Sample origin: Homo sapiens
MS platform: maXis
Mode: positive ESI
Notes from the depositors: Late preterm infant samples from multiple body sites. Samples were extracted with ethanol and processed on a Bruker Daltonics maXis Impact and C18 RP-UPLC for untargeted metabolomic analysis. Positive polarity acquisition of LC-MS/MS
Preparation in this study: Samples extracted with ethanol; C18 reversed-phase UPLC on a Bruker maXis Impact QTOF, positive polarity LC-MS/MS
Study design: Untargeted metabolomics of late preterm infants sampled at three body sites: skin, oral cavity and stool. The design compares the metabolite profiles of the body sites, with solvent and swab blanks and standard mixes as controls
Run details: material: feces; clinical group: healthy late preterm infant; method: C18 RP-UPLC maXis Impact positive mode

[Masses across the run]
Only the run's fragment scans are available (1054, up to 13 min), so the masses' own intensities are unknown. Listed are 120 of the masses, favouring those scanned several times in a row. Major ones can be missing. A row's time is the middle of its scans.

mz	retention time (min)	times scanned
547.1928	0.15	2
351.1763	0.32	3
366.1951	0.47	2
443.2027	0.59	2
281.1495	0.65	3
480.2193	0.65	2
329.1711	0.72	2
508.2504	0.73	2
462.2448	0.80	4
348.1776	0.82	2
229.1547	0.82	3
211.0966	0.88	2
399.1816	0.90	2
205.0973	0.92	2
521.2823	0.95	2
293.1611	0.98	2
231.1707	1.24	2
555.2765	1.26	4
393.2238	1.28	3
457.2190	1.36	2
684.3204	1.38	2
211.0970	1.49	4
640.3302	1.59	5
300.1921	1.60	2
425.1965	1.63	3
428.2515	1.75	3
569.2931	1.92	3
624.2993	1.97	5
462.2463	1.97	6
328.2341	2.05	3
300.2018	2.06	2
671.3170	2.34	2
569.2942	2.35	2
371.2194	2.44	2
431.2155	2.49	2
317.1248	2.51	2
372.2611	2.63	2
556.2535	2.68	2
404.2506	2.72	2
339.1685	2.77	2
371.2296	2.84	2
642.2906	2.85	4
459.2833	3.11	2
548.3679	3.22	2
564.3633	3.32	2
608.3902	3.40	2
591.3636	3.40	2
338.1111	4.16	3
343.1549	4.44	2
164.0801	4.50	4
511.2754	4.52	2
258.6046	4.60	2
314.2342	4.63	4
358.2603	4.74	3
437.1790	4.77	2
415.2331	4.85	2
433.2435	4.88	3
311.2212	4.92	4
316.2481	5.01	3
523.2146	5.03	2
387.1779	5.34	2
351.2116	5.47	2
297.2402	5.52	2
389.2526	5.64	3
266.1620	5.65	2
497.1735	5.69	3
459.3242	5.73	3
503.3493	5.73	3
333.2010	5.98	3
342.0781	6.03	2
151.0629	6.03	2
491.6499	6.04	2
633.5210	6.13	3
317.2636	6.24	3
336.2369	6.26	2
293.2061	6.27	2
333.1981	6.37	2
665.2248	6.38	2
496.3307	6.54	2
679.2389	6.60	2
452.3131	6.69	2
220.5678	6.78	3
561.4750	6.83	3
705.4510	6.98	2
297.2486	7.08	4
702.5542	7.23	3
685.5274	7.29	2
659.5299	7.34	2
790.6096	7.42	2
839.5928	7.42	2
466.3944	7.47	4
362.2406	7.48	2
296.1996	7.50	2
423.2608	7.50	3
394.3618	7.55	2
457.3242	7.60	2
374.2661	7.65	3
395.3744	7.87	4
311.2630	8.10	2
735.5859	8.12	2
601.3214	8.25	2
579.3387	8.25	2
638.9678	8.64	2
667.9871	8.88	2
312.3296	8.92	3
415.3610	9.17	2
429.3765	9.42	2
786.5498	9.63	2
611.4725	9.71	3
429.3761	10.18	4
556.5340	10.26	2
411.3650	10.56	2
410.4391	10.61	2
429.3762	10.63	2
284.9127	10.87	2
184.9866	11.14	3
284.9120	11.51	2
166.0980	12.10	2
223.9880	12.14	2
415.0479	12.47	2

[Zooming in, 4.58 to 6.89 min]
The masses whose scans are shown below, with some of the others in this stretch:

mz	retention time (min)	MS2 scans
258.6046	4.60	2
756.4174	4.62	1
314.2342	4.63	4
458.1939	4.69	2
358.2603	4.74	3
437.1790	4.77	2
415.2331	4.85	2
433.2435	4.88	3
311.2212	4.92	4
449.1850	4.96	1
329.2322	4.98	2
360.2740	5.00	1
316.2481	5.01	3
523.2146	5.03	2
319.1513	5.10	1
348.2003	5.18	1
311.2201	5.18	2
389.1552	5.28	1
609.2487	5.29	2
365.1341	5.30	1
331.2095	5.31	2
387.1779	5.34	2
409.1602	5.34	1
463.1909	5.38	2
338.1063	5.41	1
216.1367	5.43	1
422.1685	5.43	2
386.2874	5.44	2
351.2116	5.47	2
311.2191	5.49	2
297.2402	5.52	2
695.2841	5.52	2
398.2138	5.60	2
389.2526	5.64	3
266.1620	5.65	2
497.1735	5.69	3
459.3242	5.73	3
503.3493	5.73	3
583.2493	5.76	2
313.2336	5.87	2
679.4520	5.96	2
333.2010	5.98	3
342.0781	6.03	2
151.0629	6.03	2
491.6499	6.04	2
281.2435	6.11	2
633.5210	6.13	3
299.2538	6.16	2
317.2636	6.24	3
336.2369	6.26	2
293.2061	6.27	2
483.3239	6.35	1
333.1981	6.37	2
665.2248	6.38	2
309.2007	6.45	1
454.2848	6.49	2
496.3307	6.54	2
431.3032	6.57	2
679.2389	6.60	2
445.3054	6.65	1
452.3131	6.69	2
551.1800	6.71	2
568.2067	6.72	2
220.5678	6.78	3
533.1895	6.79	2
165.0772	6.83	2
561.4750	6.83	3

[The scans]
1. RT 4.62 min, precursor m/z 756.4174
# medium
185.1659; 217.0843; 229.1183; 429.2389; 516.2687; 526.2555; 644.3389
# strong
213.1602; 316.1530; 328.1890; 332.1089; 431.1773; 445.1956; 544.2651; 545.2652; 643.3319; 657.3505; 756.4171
No confident formula. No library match.

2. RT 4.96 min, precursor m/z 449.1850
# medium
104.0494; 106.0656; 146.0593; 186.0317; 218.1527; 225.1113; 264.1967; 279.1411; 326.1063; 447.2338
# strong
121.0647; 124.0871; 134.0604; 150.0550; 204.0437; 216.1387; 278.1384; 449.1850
Best ion formula, uncertain: C21H30NaO9+. This scan alone may not settle the call. Estimated probability 0.64.

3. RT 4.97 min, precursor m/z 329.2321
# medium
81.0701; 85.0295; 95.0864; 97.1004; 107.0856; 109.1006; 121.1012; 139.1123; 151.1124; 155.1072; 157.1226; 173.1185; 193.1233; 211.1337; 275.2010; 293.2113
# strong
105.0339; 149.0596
A weak lead: FA 18:2;O3, C18H32O5, [M+H]+. Estimated probability 0.58.
Peaks: m/z 293.2113 C18H29O3+ loss of 2 H2O | m/z 275.2010 C18H27O2+ loss of 3 H2O | m/z 211.1337 C12H19O3+ loss of C6H14O2 | m/z 173.1185 C9H17O3+ loss of C9H16O2 | m/z 157.1226 C9H17O2+ loss of C9H16O3 | m/z 155.1072 C9H15O2+ loss of C9H18O3 | m/z 151.1124 C10H15O+ loss of C8H18O4 | m/z 149.0596 C9H9O2+ | m/z 139.1123 C9H15O+ loss of C9H18O4 | m/z 121.1012 C9H13+ | m/z 109.1006 C8H13+ | m/z 107.0856 C8H11+ | m/z 105.0339 C7H5O+ | m/z 97.1004 C7H13+ | m/z 95.0864 C7H11+ | m/z 85.0295 C4H5O2+ | m/z 81.0701 C6H9+

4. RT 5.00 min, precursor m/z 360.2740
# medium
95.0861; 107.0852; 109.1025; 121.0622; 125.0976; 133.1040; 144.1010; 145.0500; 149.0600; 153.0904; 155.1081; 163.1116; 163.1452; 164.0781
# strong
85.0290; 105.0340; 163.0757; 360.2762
Ion C19H38NO5+, likely [M+H]+ of C19H37NO5; structure open. Estimated probability 0.86.
Peaks: m/z 360.2762 C19H38NO5+ (precursor) | m/z 163.1116 C11H15O+ | m/z 163.0757 C10H11O2+ | m/z 155.1081 C9H15O2+ | m/z 153.0904 C9H13O2+ | m/z 149.0600 C9H9O2+ | m/z 145.0500 C6H9O4+ | m/z 144.1010 C7H14NO2+ | m/z 125.0976 C8H13O+ | m/z 109.1025 C8H13+ | m/z 107.0852 C8H11+ | m/z 105.0340 C7H5O+ | m/z 95.0861 C7H11+ | m/z 85.0290 C4H5O2+

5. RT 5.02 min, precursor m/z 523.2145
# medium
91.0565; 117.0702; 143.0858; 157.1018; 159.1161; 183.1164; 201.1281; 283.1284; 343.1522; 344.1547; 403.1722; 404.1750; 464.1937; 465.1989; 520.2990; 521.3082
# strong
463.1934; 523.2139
Best ion formula, uncertain: C24H36NaO11+. This scan alone may not settle the call. Estimated probability 0.79.
Peaks: m/z 523.2139 C24H36NaO11+ (precursor) | m/z 463.1934 C22H32NaO9+ loss of C2H4O2 | m/z 403.1722 C20H28NaO7+ loss of C4H8O4 | m/z 343.1522 C18H24NaO5+ loss of C6H12O6 | m/z 157.1018 C12H13+ | m/z 143.0858 C11H11+ | m/z 117.0702 C9H9+ | m/z 91.0565 C7H7+

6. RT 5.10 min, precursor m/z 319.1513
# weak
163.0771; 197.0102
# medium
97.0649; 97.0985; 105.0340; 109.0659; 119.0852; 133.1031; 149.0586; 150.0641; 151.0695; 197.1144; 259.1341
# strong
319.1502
Ion C16H24NaO5+, likely [M+Na]+ of C16H24O5; structure open. Estimated probability 0.88. Class: Benzene and substituted derivatives.
Peaks: m/z 319.1502 C16H24NaO5+ (precursor) | m/z 197.1144 C9H18NaO3+ loss of C7H6O2 | m/z 163.0771 C10H11O2+ loss of C6H13NaO3 | m/z 133.1031 C10H13+ loss of C6H11NaO5 | m/z 109.0659 C7H9O+ | m/z 105.0340 C7H5O+ | m/z 97.0649 C6H9O+
Chance of each structure for C16H24O5 [M+Na]+: 2-[2-(2-propoxyethoxy)ethoxy]ethyl benzoate, CCCOCCOCCOCCOC(=O)c1ccccc1 (in silico), p=13% | 2-[2-(2-hydroxypropoxy)propoxy]propyl benzoate, CC(O)COC(C)COC(C)COC(=O)c1ccccc1, p=8% | CC(CO)OCC(C)OCC(C)OC(=O)c1ccccc1, p=6% | 2-[2-(2-propan-2-yloxyethoxy)ethoxy]ethyl benzoate, CC(C)OCCOCCOCCOC(=O)c1ccccc1, p=5% | none of these, p=68%

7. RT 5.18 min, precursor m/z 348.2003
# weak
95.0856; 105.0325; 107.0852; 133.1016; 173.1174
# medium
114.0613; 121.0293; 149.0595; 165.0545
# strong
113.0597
[M+NH4]+ of C16H26O7, probably Tetraethylene glycol dimethacrylate, C=C(C)C(=O)OCCOCCOCCOCCOC(=O)C(=C)C. Estimated probability 0.75.
Peaks: m/z 165.0545 C9H9O3+ | m/z 149.0595 C9H9O2+ | m/z 121.0293 C7H5O2+ | m/z 113.0597 C6H9O2+ (*CCOC(=O)C(=C)C) | m/z 105.0325 C7H5O+
Chance of each structure for C16H26O7 [M+NH4]+: Tetraethylene glycol dimethacrylate, C=C(C)C(=O)OCCOCCOCCOCCOC(=O)C(=C)C, p=75% | none of these, p=25%

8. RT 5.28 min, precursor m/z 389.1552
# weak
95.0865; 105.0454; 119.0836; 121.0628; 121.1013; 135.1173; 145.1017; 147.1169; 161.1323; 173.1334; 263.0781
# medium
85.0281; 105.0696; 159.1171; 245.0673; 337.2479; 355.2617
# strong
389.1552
Small ions: 95.0865 C7H11+. No confident formula. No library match.

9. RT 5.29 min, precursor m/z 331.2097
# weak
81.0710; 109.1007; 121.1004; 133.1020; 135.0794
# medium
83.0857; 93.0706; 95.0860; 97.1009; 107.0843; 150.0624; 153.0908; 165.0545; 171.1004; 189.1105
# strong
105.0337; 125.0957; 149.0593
Small ions: 97.1009 C7H13+, 83.0857 C6H11+. No confident formula. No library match.

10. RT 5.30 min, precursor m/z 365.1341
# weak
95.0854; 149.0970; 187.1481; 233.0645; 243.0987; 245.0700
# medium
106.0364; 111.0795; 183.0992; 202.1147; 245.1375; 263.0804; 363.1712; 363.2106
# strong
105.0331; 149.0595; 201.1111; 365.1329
[M+Na]+ of C20H22O5; a weak lead is Di(propylene glycol) dibenzoate, CC(COCC(C)OC(=O)c1ccccc1)OC(=O)c1ccccc1 or something close to it. This scan alone may not settle the call. Estimated probability 0.55.
Peaks: m/z 243.0987 C13H16NaO3+ loss of C7H6O2 | m/z 183.0992 C8H16NaO3+ loss of C12H6O2 | m/z 149.0970 C10H13O+
Chance of each structure for C20H22O5 [M+Na]+: Di(propylene glycol) dibenzoate, CC(COCC(C)OC(=O)c1ccccc1)OC(=O)c1ccccc1, p=10% | 3-(3-benzoyloxypropoxy)propyl benzoate, O=C(OCCCOCCCOC(=O)c1ccccc1)c1ccccc1, p=5% | 2-(2-benzoyloxypropoxy)propyl benzoate, CC(COC(=O)c1ccccc1)OCC(C)OC(=O)c1ccccc1, p=4% | [2-(benzoyloxymethyl)-2-(hydroxymethyl)butyl] benzoate, CCC(CO)(COC(=O)c1ccccc1)COC(=O)c1ccccc1, p=3% | none of these, p=78%

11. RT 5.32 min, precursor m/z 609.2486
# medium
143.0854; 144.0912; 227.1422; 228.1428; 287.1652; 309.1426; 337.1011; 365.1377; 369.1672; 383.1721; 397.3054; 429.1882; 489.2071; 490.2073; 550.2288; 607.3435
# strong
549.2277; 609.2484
Ion C28H42NaO13+, likely [M+Na]+ of C28H42O13; structure open. This scan alone may not settle the call. Estimated probability 0.90.
Peaks: m/z 609.2484 C28H42NaO13+ (precursor) | m/z 549.2277 C26H38NaO11+ loss of C2H4O2 | m/z 489.2071 C24H34NaO9+ loss of C4H8O4 | m/z 429.1882 C22H30NaO7+ loss of C6H12O6 | m/z 369.1672 C20H26NaO5+ | m/z 337.1011 C9H21O13+

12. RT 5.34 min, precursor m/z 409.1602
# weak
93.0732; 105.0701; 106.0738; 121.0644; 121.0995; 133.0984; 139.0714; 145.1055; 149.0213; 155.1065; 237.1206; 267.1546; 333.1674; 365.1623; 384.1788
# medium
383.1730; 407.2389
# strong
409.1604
Best ion formula, uncertain: C22H26NaO6+. This scan alone may not settle the call.

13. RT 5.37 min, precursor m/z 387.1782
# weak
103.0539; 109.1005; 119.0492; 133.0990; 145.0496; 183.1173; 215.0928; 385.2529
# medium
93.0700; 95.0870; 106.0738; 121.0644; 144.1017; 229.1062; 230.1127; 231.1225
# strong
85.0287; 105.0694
Best ion formula, uncertain: C22H27O6+. This scan alone may not settle the call. Estimated probability 0.65.
Peaks: m/z 231.1225 C11H19O5+ loss of C11H8O | m/z 229.1062 C11H17O5+ loss of C11H10O | m/z 145.0496 C6H9O4+ | m/z 121.0644 C8H9O+ | m/z 119.0492 C8H7O+ | m/z 109.1005 C8H13+ | m/z 105.0694 C8H9+ | m/z 103.0539 C8H7+ | m/z 95.0870 C7H11+ | m/z 93.0700 C7H9+ | m/z 85.0287 C4H5O2+
Chance of each structure for C22H26O6 [M+H]+: Cc1ccc(C2OC3COC(c4ccc(C)cc4)OC3C(C(O)CO)O2)cc1, p=27% | Cc1cccc(C2OC3COC(c4cccc(C)c4)OC3C(C(O)CO)O2)c1, p=5% | Cc1ccc(C2OC3COC(c4ccccc4C)OC3C(C(O)CO)O2)cc1, p=4% | none of these, p=64%

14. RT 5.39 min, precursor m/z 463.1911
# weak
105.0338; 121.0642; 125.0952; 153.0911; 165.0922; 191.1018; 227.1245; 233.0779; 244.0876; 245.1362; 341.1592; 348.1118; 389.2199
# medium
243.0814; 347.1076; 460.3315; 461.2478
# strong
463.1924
Best ion formula, uncertain: C22H32NaO9+. This scan alone may not settle the call.

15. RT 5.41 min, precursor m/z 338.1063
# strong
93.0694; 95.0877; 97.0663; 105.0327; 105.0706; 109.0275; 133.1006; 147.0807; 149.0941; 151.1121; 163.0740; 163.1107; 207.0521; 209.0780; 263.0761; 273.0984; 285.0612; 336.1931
Best ion formula, uncertain: C18H18NaO5+. What was isolated is the M+1 isotope of that ion. Estimated probability 0.51.

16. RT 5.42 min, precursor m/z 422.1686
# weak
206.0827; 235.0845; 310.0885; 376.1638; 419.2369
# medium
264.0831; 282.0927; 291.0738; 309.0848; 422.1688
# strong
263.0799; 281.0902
Ion C23H24N3O5+, likely [M+H]+ of C23H23N3O5; structure open. This scan alone may not settle the call. Estimated probability 0.79.
Peaks: m/z 422.1688 C23H24N3O5+ (precursor) | m/z 281.0902 C16H13N2O3+ loss of C7H11NO2 | m/z 206.0827 C11H12NO3+
Chance of each structure for C23H23N3O5 [M+H]+: CC(C)CC(NC(=O)c1cc2c([nH]c3ccccc32)c(-c2ccc(CO)o2)n1)C(=O)O (in silico), p=9% | CCC(C)C(NC(=O)c1cc2c([nH]c3ccccc32)c(-c2ccc(CO)o2)n1)C(=O)O (in silico), p=7% | none of these, p=84%

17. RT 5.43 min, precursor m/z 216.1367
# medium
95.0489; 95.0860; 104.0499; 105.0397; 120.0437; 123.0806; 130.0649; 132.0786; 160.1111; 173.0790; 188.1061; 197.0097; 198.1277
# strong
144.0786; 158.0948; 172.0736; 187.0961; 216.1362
Neutral losses: H2O to 198.1277, C2H4 to 188.1061. No confident formula. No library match.

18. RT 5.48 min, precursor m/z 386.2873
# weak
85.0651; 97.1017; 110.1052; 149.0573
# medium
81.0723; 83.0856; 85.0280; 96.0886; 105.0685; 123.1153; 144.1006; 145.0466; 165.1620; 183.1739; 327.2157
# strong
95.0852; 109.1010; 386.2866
Neutral losses: C3H9N to 327.2157. Small ions: 97.1017 C7H13+, 83.0856 C6H11+. No confident formula. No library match.

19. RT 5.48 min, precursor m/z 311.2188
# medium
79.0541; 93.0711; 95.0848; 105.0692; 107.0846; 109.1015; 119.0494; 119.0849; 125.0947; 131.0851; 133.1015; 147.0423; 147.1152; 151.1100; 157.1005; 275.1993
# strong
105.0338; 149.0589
Neutral losses: 2 H2O to 275.1993. Small ions: 93.0711 C7H9+. No confident formula. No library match.

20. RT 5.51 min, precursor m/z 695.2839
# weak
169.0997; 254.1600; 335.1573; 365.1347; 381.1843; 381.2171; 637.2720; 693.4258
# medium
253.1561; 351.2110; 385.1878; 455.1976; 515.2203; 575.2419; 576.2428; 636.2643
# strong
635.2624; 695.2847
Best ion formula, uncertain: C32H48NaO15+. Estimated probability 0.58.
Peaks: m/z 695.2847 C32H48NaO15+ (precursor) | m/z 575.2419 C26H39O14+ loss of C6H9NaO | m/z 515.2203 C24H35O12+ loss of C8H13NaO3 | m/z 455.1976 C22H31O10+ | m/z 253.1561 C16H22NaO+

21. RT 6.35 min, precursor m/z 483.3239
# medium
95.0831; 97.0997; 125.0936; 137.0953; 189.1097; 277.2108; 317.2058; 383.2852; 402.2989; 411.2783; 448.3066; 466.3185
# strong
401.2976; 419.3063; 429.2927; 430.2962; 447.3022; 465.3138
Neutral losses: H2O to 465.3138, 2 H2O to 447.3022, 3 H2O to 429.2927, CH2O2 + H2O to 419.3063. No confident formula. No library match.

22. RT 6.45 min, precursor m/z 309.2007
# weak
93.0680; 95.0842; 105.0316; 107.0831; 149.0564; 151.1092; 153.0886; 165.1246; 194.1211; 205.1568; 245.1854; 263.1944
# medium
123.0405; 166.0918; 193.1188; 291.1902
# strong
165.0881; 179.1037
Candidate ion formulas, none certain: C13H29N2O6+ 0.51. Top candidate: [M+H]+ of C13H28N2O6. Under C13H29N2O6+: assigned ions: 291.1902 C13H27N2O5+, 193.1188 C7H17N2O4+, 179.1037 C6H15N2O4+, 165.0881 C5H13N2O4+, 151.1092 C5H15N2O3+, 123.0405 C2H7N2O4+, 105.0316 C2H5N2O3+. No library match.

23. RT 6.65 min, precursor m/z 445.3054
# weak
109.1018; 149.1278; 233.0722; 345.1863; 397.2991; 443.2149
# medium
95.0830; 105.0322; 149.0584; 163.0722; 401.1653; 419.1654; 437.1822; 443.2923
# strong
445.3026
Neutral losses: CH4S to 397.2991. Small ions: 149.1278 C6H17N2O2+. No confident formula. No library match.

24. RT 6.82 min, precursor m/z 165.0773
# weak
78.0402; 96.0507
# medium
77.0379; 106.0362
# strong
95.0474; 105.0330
Candidate ion formulas, none certain: C7H9N4O+ 0.82. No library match.

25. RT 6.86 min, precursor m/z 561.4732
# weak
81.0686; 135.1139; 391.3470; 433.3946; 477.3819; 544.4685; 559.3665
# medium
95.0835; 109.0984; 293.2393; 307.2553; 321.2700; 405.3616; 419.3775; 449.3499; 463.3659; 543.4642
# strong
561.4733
Neutral losses: H2O to 543.4642. No confident formula. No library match.

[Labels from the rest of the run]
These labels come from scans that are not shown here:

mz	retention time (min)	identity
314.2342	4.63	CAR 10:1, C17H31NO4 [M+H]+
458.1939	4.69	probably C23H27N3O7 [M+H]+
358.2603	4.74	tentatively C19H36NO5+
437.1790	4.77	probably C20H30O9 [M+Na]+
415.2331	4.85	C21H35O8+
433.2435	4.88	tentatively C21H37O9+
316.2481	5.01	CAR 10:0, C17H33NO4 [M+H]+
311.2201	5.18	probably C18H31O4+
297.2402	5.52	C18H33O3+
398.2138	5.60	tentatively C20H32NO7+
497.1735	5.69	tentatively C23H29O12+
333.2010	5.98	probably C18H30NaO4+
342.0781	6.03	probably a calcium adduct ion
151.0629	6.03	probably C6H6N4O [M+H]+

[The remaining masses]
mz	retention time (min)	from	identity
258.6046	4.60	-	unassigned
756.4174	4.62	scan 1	unassigned
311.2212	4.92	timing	probably [M+H-H2O]+ of the molecule that gives 329.2322 (tentatively FA 18:2;O3)
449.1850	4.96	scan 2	tentatively C21H30NaO9+
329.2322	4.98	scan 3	tentatively FA 18:2;O3, C18H32O5 [M+H]+
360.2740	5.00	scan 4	probably C19H37NO5 [M+H]+
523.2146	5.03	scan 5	tentatively C24H36NaO11+
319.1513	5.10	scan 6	probably C16H24O5 [M+Na]+
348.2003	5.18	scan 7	likely Tetraethylene glycol dimethacrylate, C16H26O7 [M+NH4]+, usually a lab contaminant
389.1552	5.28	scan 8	unassigned
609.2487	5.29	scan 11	probably C28H42O13 [M+Na]+
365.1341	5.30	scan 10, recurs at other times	tentatively Di(propylene glycol) dibenzoate or an isomer, C20H22O5 [M+Na]+, usually a lab contaminant (perhaps background, or a peak's tail)
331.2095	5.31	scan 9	unassigned
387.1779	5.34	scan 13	tentatively C22H27O6+
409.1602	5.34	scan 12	tentatively C22H26NaO6+
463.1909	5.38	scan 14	tentatively C22H32NaO9+
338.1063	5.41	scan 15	perhaps an isotope peak of C18H18NaO5+
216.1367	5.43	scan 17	unassigned
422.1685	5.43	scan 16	probably C23H23N3O5 [M+H]+
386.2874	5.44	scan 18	unassigned
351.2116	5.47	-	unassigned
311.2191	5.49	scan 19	unassigned
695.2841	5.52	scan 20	tentatively C32H48NaO15+
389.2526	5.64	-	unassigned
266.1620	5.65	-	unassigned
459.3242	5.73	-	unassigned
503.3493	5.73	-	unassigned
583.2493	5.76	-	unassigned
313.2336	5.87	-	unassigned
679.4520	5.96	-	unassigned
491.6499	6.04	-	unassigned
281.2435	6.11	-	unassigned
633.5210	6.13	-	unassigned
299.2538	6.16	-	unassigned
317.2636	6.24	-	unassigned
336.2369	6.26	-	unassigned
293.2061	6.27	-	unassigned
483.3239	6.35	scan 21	unassigned
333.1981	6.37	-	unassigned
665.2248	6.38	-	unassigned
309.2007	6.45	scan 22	unassigned
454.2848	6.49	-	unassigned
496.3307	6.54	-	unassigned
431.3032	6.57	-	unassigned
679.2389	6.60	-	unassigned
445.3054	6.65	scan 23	unassigned
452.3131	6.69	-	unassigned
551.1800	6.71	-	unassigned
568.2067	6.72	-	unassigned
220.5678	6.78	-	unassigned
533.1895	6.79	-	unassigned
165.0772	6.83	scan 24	unassigned
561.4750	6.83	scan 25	unassigned

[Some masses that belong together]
- At 4.98 min, 2 masses probably come from one molecule, tentatively FA 18:2;O3 (C18H32O5): 329.2322 [M+H]+ and 311.2212 [M+H-H2O]+.